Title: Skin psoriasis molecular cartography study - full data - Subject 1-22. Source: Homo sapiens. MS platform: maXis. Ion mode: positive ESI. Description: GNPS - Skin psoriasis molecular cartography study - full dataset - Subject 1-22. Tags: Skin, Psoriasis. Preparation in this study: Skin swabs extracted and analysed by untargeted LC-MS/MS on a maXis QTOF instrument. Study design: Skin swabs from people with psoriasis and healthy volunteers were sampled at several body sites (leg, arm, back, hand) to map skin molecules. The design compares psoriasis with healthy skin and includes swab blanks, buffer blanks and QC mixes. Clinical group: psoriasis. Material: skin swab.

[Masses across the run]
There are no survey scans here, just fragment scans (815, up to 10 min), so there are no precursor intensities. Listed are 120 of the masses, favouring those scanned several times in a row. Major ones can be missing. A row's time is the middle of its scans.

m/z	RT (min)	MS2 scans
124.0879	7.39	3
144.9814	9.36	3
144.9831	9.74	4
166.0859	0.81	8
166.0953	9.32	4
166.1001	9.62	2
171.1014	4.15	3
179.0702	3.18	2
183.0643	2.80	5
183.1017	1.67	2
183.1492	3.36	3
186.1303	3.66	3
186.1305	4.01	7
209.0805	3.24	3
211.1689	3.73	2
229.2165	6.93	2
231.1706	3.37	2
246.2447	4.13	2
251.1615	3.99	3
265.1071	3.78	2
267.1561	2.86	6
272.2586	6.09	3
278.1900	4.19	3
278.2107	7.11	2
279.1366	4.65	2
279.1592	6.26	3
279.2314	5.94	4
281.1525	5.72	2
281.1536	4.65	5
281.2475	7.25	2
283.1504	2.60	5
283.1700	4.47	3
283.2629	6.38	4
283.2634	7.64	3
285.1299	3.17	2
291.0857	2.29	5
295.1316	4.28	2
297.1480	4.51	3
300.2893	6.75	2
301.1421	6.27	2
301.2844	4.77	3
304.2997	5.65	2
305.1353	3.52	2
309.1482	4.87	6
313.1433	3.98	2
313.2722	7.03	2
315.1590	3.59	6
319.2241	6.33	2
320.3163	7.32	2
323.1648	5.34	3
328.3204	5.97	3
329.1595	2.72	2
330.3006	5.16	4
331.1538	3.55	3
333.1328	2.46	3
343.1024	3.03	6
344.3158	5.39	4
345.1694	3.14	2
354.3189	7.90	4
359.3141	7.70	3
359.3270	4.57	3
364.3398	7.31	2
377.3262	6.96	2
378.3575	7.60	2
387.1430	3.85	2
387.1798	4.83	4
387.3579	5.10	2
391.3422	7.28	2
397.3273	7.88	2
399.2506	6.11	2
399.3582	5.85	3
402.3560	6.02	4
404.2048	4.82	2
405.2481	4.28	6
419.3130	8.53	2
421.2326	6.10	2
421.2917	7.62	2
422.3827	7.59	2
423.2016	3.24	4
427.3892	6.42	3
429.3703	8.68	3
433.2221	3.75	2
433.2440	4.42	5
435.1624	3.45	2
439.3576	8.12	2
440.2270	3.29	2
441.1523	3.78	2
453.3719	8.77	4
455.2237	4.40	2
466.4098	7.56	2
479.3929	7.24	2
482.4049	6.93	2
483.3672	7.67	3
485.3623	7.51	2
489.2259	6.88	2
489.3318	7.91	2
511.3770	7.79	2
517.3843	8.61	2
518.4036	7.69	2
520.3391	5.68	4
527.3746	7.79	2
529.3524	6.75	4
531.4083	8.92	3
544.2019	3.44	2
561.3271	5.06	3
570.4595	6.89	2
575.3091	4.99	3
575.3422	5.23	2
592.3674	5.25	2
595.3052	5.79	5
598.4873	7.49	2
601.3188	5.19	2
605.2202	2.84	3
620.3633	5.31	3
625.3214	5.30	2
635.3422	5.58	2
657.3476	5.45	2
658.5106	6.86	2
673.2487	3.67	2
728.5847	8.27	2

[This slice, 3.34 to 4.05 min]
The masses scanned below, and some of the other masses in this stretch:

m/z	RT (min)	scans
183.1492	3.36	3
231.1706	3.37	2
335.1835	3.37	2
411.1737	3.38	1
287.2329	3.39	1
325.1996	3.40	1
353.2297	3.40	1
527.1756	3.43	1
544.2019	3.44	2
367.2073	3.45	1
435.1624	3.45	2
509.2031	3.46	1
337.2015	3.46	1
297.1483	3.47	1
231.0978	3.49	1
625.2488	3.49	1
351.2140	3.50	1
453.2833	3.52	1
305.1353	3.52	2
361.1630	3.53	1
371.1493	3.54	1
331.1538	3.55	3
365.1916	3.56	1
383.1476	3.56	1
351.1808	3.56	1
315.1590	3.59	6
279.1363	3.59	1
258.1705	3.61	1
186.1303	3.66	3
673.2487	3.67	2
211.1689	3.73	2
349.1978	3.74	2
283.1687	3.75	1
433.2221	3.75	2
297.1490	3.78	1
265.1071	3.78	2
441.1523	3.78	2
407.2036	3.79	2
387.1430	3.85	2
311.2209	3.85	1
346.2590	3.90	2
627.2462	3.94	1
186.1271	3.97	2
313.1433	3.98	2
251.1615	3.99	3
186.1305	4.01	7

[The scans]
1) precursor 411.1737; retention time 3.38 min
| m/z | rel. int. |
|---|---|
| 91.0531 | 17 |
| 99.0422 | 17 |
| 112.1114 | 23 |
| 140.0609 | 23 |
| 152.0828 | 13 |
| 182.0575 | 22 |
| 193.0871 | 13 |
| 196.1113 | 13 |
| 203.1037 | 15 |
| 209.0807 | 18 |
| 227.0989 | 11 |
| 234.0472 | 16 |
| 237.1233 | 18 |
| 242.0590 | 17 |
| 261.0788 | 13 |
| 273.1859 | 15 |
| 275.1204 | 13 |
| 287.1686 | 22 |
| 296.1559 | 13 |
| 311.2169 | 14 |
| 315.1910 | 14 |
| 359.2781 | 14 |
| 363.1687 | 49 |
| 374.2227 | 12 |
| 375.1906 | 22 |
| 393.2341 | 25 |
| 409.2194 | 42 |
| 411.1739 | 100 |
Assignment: C17H32ClN2O5S+; most likely C17H31ClN2O5S as [M+H]+. No structure assigned. This scan alone may not settle the call. (p = 0.79).
Peak formulas, by exact mass:
  91.0531 = C7H7+
  112.1114 = C7H14N+
  140.0609 = C11H8+•
  152.0828 = C6H15ClNO+
  182.0575 = C6H13ClNO3+
  193.0871 = C11H13O3+
  196.1113 = C14H14N+
  203.1037 = C8H15N2O4+
  209.0807 = C11H13O4+
  227.0989 = C8H20ClN2OS+
  237.1233 = C11H22ClO3+
  275.1204 = C15H19N2OS+
  287.1686 = C15H27O3S+
  315.1910 = C15H27N2O5+ (loss of C2H5ClS)
  363.1687 = C16H28ClN2O5+ (loss of CH4S)
  411.1739 = C17H32ClN2O5S+ precursor
Structure candidates for C17H31ClN2O5S [M+H]+, most likely first:
  Pirlimycin, CCC1CCNC(C(=O)NC(C(C)Cl)C2OC(SC)C(O)C(O)C2O)C1, p=34%
  CCC1CC(C(=O)NC(C(C)Cl)C2OC(SC)C(O)C(O)C2O)N(C)C1, p=5%
  CSC1OC(C(NC(=O)C2CC(C)CCCN2)C(C)Cl)C(O)C(O)C1O, p=3%
  none of these, p=58%

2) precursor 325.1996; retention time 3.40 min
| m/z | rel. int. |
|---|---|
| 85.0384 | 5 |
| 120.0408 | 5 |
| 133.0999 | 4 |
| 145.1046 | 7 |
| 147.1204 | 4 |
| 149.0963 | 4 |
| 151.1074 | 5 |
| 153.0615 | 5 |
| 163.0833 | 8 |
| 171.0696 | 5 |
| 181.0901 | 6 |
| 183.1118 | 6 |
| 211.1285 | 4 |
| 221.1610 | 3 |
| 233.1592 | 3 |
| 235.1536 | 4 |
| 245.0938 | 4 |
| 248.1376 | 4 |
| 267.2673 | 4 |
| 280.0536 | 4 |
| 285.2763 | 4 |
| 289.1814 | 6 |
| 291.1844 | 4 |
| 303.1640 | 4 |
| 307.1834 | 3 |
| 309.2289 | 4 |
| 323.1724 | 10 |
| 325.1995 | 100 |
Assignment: Tentative composition C16H30NaO5+. This scan alone may not settle the call.

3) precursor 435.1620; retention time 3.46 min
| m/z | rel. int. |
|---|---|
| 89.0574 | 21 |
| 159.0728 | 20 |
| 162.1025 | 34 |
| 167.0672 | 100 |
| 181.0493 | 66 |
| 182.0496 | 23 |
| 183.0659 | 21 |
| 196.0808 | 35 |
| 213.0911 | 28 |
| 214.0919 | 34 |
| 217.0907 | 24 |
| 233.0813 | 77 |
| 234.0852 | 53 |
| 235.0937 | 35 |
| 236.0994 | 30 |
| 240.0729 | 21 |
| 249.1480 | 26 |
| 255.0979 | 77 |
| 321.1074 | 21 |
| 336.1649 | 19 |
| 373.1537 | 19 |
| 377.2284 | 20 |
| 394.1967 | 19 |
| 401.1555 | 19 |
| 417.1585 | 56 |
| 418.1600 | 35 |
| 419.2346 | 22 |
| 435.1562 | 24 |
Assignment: Tentative composition C22H27O9+. This scan alone may not settle the call. Some main peaks are unassigned, so the spectrum may be mixed.

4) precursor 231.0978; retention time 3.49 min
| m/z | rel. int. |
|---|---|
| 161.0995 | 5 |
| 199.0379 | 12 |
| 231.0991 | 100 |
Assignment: Tentative composition C12H16NaO3+. Another ion of the same compound would help confirm this.

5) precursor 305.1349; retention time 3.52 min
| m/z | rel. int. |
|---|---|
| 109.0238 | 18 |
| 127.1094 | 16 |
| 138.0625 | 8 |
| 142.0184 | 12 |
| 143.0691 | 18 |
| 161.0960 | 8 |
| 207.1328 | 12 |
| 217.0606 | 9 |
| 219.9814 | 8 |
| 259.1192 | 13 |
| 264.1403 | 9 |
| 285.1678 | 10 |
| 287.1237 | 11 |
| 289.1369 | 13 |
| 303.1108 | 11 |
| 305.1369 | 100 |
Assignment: Tentative composition C15H22NaO5+. This scan alone may not settle the call.

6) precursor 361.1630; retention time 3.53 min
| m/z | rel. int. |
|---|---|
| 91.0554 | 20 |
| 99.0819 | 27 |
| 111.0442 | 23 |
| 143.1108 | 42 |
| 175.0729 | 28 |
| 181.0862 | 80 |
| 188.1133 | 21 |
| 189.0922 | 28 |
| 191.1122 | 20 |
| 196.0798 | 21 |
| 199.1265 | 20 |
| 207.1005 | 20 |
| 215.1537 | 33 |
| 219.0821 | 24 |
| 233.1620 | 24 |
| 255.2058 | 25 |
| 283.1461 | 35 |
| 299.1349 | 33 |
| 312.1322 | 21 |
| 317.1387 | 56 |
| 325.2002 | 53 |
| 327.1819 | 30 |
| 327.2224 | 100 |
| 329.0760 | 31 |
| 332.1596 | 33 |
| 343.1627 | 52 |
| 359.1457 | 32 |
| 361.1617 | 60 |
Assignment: Composition C20H25O6+; not identified further. This scan alone may not settle the call. Some main peaks are unassigned, so the spectrum may be mixed.

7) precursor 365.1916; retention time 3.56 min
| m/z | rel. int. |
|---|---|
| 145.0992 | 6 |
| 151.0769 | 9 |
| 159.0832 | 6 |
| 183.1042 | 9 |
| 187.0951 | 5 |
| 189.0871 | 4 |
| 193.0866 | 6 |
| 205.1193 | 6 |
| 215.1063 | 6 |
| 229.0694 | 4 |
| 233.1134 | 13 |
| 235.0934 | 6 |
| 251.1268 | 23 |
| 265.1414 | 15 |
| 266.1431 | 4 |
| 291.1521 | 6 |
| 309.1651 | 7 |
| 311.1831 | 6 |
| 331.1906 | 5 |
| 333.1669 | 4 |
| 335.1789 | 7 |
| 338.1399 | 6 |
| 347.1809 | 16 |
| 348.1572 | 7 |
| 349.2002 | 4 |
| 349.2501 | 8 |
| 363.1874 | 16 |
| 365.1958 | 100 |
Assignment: Mass differences fit H2O to 347.1809, CH4O to 333.1669.

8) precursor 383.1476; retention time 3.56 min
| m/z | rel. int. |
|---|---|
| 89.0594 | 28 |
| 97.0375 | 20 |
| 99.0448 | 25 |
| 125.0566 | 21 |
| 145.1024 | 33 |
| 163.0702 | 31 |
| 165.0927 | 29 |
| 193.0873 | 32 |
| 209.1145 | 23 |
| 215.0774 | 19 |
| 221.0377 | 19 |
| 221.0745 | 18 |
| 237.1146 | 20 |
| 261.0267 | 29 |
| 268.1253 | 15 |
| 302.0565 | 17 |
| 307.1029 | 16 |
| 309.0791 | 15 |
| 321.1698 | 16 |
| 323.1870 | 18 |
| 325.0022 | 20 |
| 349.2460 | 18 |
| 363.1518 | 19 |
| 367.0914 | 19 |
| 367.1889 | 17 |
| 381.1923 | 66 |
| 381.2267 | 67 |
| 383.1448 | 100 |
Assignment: Small ions: 99.0448 C5H7O2+, 89.0594 C4H9O2+.

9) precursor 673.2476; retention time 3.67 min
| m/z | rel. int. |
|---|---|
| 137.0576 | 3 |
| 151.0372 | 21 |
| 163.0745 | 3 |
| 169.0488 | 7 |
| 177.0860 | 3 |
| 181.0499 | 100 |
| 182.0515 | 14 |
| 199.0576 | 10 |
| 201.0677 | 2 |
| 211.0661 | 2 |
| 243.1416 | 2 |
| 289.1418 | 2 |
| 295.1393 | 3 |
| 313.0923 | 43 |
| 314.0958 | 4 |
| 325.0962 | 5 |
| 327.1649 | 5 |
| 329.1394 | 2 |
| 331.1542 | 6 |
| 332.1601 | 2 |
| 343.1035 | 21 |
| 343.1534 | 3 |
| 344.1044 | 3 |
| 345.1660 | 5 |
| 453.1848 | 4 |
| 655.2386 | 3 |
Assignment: C34H41O14+; most likely C34H40O14 as [M+H]+. No structure assigned. (p = 0.92). Likely class: Tannins.
Peak formulas, by exact mass:
  169.0488 = C8H9O4+
  181.0499 = C9H9O4+
  313.0923 = C14H17O8+
  327.1649 = C13H27O9+
  331.1542 = C19H23O5+
  343.1035 = C15H19O9+
  345.1660 = C27H21+

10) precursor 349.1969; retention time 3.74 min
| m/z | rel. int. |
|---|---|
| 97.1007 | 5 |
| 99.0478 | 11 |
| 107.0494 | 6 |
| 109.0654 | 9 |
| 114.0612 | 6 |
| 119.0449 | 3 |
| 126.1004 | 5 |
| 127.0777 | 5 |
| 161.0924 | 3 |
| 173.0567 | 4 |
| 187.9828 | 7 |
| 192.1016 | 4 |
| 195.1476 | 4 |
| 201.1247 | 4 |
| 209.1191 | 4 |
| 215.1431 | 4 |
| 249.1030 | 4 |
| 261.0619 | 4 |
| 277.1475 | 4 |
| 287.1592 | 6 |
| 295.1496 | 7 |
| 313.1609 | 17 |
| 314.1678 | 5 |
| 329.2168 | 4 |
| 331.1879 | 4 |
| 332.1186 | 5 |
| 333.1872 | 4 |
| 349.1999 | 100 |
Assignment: Mass differences fit H2O to 331.1879. Small ions: 109.0654 C7H9O+, 97.1007 C7H13+.

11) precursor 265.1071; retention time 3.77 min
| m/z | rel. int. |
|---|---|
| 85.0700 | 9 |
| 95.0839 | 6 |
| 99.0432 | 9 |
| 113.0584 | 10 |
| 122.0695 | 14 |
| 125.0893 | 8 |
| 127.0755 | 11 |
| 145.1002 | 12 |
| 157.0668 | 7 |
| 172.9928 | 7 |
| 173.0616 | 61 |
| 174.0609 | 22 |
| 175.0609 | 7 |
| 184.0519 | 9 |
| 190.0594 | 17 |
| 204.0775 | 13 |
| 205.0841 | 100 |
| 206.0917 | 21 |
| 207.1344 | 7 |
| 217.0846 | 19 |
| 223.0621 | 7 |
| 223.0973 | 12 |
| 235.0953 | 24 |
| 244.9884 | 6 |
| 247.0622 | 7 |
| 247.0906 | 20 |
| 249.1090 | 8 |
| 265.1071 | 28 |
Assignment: Tentative composition C14H17O5+. (p = 0.84).
Peak formulas, by exact mass:
  99.0432 = C5H7O2+
  113.0584 = C6H9O2+
  127.0755 = C7H11O2+
  145.1002 = C11H13+
  175.0609 = C7H11O5+ (loss of C7H6)
  204.0775 = C12H12O3+•
  205.0841 = C12H13O3+ (loss of C2H4O2)
  217.0846 = C13H13O3+ (loss of CH4O2)
  223.0973 = C12H15O4+ (loss of C2H2O)
  235.0953 = C13H15O4+ (loss of CH2O)
  265.1071 = C14H17O5+ precursor

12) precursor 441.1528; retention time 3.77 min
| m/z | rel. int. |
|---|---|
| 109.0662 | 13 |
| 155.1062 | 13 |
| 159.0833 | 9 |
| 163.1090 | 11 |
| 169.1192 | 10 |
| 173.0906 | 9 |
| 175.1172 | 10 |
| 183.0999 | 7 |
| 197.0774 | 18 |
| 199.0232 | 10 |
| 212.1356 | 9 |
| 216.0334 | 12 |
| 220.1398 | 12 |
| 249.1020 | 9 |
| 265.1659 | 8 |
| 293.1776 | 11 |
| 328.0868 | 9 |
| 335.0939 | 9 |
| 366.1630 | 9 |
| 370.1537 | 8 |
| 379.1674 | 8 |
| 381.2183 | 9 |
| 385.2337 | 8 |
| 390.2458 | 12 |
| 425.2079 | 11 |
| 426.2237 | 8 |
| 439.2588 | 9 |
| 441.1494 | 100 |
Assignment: Tentative composition C22H26NaO8+. This scan alone may not settle the call.

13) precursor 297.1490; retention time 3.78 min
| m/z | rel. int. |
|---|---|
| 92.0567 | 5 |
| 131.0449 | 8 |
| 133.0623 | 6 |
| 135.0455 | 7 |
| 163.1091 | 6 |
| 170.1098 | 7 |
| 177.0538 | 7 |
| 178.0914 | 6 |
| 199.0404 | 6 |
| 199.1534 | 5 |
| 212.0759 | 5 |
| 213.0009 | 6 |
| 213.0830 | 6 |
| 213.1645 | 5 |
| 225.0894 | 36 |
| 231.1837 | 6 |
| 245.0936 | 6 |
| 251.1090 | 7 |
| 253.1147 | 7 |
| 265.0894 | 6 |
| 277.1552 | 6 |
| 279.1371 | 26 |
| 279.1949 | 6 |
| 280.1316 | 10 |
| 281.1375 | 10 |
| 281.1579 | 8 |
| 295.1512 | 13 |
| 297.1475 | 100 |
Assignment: Tentative composition C19H21O3+.

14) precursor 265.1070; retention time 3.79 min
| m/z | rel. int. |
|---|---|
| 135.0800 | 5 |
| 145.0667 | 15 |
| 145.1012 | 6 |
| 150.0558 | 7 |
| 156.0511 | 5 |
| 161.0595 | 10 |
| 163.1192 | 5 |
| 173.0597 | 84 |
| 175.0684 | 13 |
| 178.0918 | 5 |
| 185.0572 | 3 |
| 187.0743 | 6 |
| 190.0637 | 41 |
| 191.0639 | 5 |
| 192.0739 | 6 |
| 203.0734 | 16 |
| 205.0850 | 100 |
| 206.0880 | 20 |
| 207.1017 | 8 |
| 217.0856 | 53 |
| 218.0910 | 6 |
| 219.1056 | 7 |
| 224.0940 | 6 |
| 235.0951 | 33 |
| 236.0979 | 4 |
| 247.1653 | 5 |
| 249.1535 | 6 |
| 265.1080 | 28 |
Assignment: Composition C14H17O5+; not identified further. (p = 1.00).
Peak formulas, by exact mass:
  135.0800 = C9H11O+
  145.1012 = C11H13+
  161.0595 = C10H9O2+
  173.0597 = C11H9O2+ (loss of C3H8O3)
  187.0743 = C12H11O2+ (loss of C2H6O3)
  190.0637 = C11H10O3+•
  205.0850 = C12H13O3+ (loss of C2H4O2)
  207.1017 = C12H15O3+ (loss of C2H2O2)
  217.0856 = C13H13O3+ (loss of CH4O2)
  235.0951 = C13H15O4+ (loss of CH2O)
  265.1080 = C14H17O5+ precursor

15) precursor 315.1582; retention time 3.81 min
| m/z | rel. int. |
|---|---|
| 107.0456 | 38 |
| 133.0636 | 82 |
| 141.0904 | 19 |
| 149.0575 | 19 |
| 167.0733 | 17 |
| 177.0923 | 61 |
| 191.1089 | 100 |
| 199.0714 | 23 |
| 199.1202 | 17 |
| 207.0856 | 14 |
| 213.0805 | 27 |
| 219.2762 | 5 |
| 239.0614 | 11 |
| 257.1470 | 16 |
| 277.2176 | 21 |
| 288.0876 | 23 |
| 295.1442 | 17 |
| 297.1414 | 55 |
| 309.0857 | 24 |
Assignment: C19H23O4+; most likely C19H22O4 as [M+H]+. No structure assigned. Some main peaks are unassigned, so the spectrum may be mixed.

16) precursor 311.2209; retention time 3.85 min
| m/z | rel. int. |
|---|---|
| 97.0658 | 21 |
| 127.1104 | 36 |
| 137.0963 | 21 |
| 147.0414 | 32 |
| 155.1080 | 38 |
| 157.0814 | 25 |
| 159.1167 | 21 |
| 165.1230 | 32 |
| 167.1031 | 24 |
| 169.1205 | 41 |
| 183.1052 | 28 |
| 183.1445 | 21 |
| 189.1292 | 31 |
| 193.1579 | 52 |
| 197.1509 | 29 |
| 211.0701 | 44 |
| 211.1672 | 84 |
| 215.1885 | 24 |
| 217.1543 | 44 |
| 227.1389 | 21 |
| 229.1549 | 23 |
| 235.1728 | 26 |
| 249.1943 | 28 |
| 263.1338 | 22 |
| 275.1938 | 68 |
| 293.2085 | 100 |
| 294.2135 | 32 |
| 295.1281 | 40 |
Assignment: Small ions: 97.0658 C6H9O+.

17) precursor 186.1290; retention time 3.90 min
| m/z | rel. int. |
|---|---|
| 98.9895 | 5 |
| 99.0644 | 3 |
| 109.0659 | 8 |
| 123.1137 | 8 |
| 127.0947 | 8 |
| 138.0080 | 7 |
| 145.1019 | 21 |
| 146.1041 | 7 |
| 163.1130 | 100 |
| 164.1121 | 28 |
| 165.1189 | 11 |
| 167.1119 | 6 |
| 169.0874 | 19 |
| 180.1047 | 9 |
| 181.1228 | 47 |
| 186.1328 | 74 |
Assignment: Small ions: 145.1019 C11H13+.

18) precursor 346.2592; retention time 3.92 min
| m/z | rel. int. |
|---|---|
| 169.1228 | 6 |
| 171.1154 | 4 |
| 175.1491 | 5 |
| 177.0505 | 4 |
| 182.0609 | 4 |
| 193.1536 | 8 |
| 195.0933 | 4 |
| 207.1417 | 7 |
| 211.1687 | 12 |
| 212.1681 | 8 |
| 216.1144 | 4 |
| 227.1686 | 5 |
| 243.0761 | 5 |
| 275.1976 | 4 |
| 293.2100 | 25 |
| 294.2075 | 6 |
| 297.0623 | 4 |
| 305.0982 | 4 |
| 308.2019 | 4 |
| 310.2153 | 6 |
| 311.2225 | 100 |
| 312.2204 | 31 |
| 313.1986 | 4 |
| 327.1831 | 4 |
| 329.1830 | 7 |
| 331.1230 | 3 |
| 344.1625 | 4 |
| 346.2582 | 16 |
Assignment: Tentative composition C18H36NO5+. (p = 0.57).
Peak formulas, by exact mass:
  169.1228 = C10H17O2+
  171.1154 = C13H15+
  175.1491 = C13H19+
  211.1687 = C13H23O2+
  293.2100 = C18H29O3+ (loss of 2 H2O + NH3)
  294.2075 = C17H28NO3+
  311.2225 = C18H31O4+ (loss of H2O + NH3)
  346.2582 = C18H36NO5+ precursor

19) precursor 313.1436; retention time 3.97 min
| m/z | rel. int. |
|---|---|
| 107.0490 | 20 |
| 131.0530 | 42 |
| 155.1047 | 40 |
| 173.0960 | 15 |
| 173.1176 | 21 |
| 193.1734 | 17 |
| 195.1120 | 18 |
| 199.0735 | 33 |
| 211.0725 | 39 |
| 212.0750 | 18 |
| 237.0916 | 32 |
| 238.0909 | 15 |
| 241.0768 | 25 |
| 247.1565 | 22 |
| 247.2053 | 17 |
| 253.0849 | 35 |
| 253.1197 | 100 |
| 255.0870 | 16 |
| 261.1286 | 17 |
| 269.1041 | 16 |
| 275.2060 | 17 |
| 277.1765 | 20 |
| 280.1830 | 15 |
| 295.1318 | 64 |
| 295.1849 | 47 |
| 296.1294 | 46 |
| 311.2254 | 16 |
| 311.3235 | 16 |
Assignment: C19H21O4+; most likely C19H20O4 as [M+H]+. No structure assigned. Some main peaks are unassigned, so the spectrum may be mixed.

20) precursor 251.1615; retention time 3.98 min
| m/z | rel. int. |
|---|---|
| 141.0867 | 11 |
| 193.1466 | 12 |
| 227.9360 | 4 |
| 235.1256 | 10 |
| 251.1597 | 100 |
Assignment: Tentative composition C13H24NaO3+. This scan alone may not settle the call.

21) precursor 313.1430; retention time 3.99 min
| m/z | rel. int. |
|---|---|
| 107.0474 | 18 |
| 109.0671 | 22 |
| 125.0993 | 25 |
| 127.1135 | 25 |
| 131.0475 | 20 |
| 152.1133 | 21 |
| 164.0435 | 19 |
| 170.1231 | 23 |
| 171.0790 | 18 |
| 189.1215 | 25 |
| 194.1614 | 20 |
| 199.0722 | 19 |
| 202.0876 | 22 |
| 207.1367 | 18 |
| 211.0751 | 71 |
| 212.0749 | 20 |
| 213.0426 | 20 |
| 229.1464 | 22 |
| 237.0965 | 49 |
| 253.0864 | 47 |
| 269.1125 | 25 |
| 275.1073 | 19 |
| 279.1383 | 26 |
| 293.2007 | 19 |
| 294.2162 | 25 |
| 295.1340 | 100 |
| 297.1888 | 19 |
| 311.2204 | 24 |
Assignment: C19H21O4+; most likely C19H20O4 as [M+H]+. No structure assigned. Some main peaks are unassigned, so the spectrum may be mixed.

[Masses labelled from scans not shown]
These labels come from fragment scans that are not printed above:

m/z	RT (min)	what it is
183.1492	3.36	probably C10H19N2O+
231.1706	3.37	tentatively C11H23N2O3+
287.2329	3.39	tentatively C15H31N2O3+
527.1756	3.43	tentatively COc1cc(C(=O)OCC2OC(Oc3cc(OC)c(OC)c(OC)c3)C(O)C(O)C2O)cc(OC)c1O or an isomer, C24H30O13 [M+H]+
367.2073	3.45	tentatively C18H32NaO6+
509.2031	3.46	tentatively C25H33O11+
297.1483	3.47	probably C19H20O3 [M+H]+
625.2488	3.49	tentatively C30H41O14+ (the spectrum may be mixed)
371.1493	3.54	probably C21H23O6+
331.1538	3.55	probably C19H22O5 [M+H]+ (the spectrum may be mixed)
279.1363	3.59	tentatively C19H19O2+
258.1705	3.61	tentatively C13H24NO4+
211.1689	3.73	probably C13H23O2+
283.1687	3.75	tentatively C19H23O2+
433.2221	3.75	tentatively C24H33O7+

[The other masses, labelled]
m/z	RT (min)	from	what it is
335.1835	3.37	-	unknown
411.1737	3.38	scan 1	probably C17H31ClN2O5S [M+H]+
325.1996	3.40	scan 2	tentatively C16H30NaO5+
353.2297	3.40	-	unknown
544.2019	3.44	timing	probably [M+NH4]+ of the molecule that gives 527.1756 (C24H30O13)
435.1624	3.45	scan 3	tentatively C22H27O9+ (the spectrum may be mixed)
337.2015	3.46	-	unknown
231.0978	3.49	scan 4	tentatively C12H16NaO3+
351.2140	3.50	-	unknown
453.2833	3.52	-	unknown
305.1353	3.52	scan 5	tentatively C15H22NaO5+
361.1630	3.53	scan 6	probably C20H25O6+ (the spectrum may be mixed)
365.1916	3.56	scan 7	unknown
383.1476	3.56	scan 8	unknown
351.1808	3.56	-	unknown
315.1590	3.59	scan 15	probably C19H22O4 [M+H]+ (the spectrum may be mixed)
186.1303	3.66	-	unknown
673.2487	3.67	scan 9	probably C34H40O14 [M+H]+
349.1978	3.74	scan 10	unknown
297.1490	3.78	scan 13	tentatively C19H21O3+
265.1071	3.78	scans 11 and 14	tentatively C14H17O5+
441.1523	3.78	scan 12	tentatively C22H26NaO8+
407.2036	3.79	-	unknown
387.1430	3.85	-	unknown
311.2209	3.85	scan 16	unknown
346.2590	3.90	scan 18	tentatively C18H36NO5+
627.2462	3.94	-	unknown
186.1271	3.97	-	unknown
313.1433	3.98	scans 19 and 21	probably C19H20O4 [M+H]+ (the spectrum may be mixed)
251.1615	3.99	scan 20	tentatively C13H24NaO3+
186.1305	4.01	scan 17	unknown

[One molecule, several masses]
- At 3.43 min, 2 masses probably come from one molecule, tentatively COc1cc(C(=O)OCC2OC(Oc3cc(OC)c(OC)c(OC)c3)C(O)C(O)C2O)cc(OC)c1O or an isomer (C24H30O13): 527.1756 [M+H]+ and 544.2019 [M+NH4]+.